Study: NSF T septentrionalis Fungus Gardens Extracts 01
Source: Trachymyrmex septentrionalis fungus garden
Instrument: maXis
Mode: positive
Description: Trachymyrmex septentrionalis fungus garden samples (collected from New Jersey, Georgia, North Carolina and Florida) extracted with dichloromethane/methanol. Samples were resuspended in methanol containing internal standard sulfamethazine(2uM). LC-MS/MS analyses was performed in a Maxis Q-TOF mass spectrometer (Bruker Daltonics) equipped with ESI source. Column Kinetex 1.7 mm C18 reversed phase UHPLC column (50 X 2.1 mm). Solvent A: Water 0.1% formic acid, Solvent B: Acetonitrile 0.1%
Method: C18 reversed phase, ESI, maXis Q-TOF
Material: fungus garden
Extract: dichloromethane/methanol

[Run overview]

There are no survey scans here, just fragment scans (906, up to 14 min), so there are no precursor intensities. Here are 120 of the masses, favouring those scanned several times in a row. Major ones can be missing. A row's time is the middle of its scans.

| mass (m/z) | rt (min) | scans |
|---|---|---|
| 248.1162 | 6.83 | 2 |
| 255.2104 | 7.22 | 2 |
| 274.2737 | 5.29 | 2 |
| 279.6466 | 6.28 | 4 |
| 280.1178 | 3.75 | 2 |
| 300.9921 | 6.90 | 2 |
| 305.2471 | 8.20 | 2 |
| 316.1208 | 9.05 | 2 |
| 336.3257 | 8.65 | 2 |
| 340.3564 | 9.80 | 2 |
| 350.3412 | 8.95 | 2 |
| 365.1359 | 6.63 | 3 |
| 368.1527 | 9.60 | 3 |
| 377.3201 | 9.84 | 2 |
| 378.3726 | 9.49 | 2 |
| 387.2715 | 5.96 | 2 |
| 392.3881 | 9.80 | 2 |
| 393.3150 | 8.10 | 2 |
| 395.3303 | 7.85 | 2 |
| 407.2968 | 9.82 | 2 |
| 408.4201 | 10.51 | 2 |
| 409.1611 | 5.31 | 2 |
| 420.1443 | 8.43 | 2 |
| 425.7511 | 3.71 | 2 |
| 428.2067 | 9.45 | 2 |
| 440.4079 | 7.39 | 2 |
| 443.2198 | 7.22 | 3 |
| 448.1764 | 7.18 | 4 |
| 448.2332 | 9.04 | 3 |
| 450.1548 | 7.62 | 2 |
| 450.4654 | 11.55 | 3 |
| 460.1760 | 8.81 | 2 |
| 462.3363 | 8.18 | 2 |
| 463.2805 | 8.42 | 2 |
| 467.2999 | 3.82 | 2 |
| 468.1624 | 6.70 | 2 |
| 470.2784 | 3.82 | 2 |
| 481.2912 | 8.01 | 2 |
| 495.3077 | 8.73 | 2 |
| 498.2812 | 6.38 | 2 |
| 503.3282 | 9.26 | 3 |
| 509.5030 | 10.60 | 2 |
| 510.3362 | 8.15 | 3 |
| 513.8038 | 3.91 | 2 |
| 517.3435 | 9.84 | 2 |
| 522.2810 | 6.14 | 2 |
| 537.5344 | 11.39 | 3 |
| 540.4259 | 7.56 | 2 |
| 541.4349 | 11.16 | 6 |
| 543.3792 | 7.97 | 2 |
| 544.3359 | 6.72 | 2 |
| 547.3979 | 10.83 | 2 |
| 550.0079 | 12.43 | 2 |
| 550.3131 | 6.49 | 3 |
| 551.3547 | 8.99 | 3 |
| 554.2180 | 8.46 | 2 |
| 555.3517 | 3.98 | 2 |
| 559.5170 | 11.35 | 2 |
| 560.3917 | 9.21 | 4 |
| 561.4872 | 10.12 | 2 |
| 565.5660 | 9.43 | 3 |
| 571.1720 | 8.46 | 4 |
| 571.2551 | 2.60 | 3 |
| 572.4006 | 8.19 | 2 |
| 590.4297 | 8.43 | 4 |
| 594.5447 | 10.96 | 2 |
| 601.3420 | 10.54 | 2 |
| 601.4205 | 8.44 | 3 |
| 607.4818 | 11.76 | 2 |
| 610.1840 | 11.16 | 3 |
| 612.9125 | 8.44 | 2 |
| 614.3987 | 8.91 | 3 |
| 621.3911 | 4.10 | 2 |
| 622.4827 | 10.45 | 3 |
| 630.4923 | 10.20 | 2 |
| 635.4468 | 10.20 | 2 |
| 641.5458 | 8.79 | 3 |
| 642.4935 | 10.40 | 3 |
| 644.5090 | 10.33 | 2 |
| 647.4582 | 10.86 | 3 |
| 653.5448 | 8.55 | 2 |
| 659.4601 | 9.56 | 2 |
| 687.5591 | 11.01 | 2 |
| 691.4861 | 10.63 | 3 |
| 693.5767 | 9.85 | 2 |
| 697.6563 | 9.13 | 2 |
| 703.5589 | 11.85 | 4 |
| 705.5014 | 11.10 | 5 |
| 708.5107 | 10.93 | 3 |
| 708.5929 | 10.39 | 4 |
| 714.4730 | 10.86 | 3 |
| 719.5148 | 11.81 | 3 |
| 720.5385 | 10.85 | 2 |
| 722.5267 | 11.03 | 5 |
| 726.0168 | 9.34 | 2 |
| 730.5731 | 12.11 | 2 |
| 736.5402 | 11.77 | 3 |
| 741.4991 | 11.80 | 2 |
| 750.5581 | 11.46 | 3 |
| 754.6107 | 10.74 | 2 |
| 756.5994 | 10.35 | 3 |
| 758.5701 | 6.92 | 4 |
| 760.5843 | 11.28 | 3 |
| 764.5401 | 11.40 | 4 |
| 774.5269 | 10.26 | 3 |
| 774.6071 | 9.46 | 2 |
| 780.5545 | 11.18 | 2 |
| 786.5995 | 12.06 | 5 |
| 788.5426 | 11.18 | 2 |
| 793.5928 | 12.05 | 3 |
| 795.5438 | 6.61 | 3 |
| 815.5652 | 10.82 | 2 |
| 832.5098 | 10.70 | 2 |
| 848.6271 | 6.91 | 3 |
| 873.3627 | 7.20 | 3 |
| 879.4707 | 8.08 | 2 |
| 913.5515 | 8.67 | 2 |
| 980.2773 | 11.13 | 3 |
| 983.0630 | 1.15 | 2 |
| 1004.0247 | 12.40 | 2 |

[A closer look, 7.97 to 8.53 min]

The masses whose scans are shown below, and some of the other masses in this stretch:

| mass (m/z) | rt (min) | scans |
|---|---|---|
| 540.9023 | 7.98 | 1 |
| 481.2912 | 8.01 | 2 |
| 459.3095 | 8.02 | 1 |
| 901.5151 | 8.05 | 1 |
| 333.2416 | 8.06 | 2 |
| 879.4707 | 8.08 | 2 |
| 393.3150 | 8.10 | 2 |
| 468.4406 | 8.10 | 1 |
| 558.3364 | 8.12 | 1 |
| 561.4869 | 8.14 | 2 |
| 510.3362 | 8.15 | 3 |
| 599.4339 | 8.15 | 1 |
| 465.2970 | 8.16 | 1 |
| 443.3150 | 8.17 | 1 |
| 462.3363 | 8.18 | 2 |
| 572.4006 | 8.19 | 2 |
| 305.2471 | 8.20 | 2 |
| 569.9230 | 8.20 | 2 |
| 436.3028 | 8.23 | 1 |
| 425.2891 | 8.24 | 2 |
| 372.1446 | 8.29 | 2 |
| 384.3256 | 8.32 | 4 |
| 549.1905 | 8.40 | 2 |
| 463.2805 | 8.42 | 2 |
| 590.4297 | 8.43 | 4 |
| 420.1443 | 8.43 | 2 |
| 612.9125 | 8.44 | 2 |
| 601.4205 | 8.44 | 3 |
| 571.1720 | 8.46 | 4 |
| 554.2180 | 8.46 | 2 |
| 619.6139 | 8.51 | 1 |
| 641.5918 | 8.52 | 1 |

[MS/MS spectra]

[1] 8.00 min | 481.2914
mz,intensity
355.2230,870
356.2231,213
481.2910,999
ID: Best ion formula, uncertain: C28H42NaO5+. This ion alone may not settle the call.
Annotated peaks: m/z 355.2230 C21H32NaO3+ | m/z 481.2910 precursor

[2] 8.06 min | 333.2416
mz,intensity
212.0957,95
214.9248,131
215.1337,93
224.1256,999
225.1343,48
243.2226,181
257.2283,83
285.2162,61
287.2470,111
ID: Best ion formula, uncertain: C19H34NaO3+. This ion alone may not settle the call. Some main peaks are unassigned, so the spectrum may be mixed.

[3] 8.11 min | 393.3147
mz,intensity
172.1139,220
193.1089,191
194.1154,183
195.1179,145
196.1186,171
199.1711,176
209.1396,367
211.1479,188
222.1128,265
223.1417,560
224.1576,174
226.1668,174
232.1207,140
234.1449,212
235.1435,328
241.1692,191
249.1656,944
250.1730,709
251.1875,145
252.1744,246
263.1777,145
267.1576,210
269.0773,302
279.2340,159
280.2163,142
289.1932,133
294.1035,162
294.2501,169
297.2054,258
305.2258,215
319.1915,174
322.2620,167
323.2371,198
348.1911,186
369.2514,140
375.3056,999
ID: Best ion formula, uncertain: C28H41O+.

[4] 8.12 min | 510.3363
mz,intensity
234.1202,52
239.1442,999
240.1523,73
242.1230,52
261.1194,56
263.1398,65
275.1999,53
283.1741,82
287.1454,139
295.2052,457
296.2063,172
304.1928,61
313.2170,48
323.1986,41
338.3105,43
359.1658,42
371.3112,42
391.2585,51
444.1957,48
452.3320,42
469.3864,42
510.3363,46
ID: Best ion formula, uncertain: C35H44NO2+. A better scan would help confirm this.

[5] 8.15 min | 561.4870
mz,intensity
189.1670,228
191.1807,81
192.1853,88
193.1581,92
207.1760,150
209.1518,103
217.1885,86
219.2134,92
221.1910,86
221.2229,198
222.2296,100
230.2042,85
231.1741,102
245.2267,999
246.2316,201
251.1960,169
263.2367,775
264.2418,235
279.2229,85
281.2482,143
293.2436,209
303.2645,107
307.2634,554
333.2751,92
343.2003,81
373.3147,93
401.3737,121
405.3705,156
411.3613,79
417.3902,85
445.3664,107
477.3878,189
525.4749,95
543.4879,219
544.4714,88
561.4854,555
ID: Ion formula C36H65O4+; adduct and structure open.
Annotated peaks: m/z 193.1581 C13H21O+ | m/z 231.1741 C16H23O+ | m/z 245.2267 C18H29+ | m/z 263.2367 C18H31O+ | m/z 281.2482 C18H33O2+ | m/z 307.2634 C20H35O2+ | m/z 405.3705 C27H49O2+ | m/z 445.3664 C29H49O3+ | m/z 561.4854 precursor

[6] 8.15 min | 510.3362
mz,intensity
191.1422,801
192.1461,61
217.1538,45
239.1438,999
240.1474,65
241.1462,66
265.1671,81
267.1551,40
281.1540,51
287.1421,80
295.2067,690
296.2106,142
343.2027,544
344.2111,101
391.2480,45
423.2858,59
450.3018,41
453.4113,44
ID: Ion C35H44NO2+, likely [M+NH4]+ of C35H40O2; structure open. A better scan would help confirm this.
Annotated peaks: m/z 191.1422 C13H19O+ | m/z 239.1438 C17H19O+ | m/z 281.1540 C19H21O2+ | m/z 287.1421 C21H19O+ | m/z 295.2067 C21H27O+

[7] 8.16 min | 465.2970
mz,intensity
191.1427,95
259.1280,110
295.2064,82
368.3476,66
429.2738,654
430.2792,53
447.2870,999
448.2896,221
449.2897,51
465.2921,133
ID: Ion formula C28H42NaO4+; adduct and structure open. This ion alone may not settle the call.
Annotated peaks: m/z 191.1427 C13H19O+ | m/z 295.2064 C21H27O+ | m/z 447.2870 C28H40NaO3+ (loss of H2O) | m/z 465.2921 precursor

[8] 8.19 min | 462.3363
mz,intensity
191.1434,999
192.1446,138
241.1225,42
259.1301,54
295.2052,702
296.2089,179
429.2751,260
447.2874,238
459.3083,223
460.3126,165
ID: Ion C31H44NO2+, likely [M+NH4]+ of C31H40O2; structure open.
Annotated peaks: m/z 191.1434 C13H19O+ | m/z 241.1225 C16H17O2+ | m/z 295.2052 C21H27O+

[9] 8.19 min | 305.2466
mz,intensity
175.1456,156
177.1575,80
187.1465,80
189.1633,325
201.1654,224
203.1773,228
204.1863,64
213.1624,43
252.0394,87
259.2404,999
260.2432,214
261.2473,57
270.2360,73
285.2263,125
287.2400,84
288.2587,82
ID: Ion formula C20H33O2+; adduct and structure open. A better scan would help confirm this.

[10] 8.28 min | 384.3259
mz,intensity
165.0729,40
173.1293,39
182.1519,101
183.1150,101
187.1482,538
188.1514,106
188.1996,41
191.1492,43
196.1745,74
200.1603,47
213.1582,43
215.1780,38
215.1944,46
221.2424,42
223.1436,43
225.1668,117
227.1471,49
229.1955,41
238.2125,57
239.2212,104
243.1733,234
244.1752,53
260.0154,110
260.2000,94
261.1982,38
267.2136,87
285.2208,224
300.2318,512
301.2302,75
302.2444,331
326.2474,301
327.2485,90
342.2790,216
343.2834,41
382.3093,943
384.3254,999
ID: Ion C26H42NO+, likely [M+H]+ of C26H41NO; structure open.
Annotated peaks: m/z 187.1482 C14H19+ | m/z 229.1955 C17H25+ | m/z 243.1733 C17H23O+ | m/z 260.2000 C17H26NO+ | m/z 285.2208 C20H29O+ (loss of C6H13N) | m/z 300.2318 C20H30NO+ (loss of C6H12) | m/z 326.2474 C22H32NO+ (loss of C4H10) | m/z 342.2790 C23H36NO+ (loss of C3H6) | m/z 384.3254 precursor

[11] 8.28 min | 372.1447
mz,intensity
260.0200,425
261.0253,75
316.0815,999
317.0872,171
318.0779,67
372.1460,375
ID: Ion C21H26NOS2+, likely [M+H]+ of C21H25NOS2; structure open.
Annotated peaks: m/z 260.0200 C13H10NOS2+ | m/z 316.0815 C17H18NOS2+ (loss of C4H8) | m/z 372.1460 precursor
Ranked candidates for C21H25NOS2 [M+H]+: 0.19 CC(C)(C)c1cc(Sc2nc3ccccc3s2)cc(C(C)(C)C)c1O (in silico) | 0.04 CC(C)(C)c1cc(Sc2nc3ccccc3s2)c(O)c(C(C)(C)C)c1 (in silico) | 0.77 other

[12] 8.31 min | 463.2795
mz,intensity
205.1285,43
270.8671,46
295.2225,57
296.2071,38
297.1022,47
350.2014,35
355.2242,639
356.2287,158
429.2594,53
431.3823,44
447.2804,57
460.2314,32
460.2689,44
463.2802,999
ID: Best ion formula, uncertain: C28H40NaO4+. A better scan would help confirm this.
Annotated peaks: m/z 355.2242 C21H32NaO3+ | m/z 463.2802 precursor
Ranked candidates for C28H40O4 [M+Na]+: 0.22 Jiangxienone, CC(C)C(C)C=CC(C)C1CCC2C(=CC(=O)OC3(C)CCC=CC3=O)C(=O)CCC21C | 0.78 other

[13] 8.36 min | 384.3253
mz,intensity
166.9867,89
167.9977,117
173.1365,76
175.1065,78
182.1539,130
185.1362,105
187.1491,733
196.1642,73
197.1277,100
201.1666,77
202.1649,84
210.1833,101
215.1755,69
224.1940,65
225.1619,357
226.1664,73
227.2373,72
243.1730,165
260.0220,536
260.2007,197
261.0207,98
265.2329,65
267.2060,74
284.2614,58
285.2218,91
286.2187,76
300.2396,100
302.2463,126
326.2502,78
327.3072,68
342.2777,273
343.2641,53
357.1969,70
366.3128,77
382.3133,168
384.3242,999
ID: Best ion formula, uncertain: C26H42NO+.

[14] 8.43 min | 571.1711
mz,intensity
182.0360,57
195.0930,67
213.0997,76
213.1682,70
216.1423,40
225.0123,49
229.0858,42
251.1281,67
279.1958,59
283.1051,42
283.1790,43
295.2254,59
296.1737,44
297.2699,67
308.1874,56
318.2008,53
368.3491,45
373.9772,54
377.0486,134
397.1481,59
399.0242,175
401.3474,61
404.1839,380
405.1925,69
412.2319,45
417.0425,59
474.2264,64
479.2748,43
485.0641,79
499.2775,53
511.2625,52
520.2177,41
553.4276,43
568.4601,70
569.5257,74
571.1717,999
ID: Formula candidates: C26H32N2NaO9S+ 0.12. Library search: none.

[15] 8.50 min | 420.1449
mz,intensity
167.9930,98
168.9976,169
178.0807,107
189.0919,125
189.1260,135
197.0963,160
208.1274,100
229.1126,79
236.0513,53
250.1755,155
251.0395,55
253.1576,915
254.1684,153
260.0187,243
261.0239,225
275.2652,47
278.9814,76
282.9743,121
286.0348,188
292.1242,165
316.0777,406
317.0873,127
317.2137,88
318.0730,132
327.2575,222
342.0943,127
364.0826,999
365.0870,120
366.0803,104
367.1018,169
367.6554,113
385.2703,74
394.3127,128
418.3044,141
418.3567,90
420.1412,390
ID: Best ion formula, uncertain: C25H26NOS2+. A better scan would help confirm this.
Annotated peaks: m/z 167.9930 C7H6NS2+ | m/z 178.0807 C11H14S+• | m/z 197.0963 C14H13O+ | m/z 208.1274 C13H20S+• | m/z 253.1576 C18H21O+ | m/z 260.0187 C13H10NOS2+ | m/z 286.0348 C15H12NOS2+ | m/z 292.1242 C23H16+• | m/z 316.0777 C20H14NOS+ | m/z 317.0873 C20H15NOS+• | m/z 342.0943 C22H16NOS+ | m/z 364.0826 C21H18NOS2+ (loss of C4H8) | m/z 420.1412 precursor

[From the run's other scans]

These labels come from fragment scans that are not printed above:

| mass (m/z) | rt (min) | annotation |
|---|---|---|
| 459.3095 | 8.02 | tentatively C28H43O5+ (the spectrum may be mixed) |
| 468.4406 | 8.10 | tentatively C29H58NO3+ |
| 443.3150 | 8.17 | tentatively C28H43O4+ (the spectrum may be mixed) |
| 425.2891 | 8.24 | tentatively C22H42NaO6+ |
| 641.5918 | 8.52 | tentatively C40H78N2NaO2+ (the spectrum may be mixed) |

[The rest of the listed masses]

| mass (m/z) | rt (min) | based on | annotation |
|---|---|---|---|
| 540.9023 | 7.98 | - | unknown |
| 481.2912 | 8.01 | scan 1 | tentatively C28H42NaO5+ |
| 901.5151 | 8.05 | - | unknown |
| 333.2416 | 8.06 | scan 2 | tentatively C19H34NaO3+ (the spectrum may be mixed) |
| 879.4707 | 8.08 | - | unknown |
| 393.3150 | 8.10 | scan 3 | tentatively C28H41O+ |
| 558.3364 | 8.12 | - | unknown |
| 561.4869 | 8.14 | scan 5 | C36H65O4+ |
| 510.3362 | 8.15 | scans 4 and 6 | probably C35H40O2 [M+NH4]+ |
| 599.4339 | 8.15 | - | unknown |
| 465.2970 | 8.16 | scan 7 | probably C28H42NaO4+ |
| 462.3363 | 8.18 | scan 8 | probably C31H40O2 [M+NH4]+ |
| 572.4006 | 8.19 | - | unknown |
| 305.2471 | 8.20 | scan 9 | probably C20H33O2+ |
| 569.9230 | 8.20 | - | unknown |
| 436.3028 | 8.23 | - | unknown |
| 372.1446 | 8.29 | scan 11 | probably C21H25NOS2 [M+H]+ |
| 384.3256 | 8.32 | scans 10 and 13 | probably C26H41NO [M+H]+ |
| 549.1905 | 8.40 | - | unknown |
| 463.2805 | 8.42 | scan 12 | tentatively C28H40NaO4+ |
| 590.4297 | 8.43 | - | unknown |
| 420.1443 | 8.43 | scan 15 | tentatively C25H26NOS2+ |
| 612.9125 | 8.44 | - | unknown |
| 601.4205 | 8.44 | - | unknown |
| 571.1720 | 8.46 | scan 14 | unknown |
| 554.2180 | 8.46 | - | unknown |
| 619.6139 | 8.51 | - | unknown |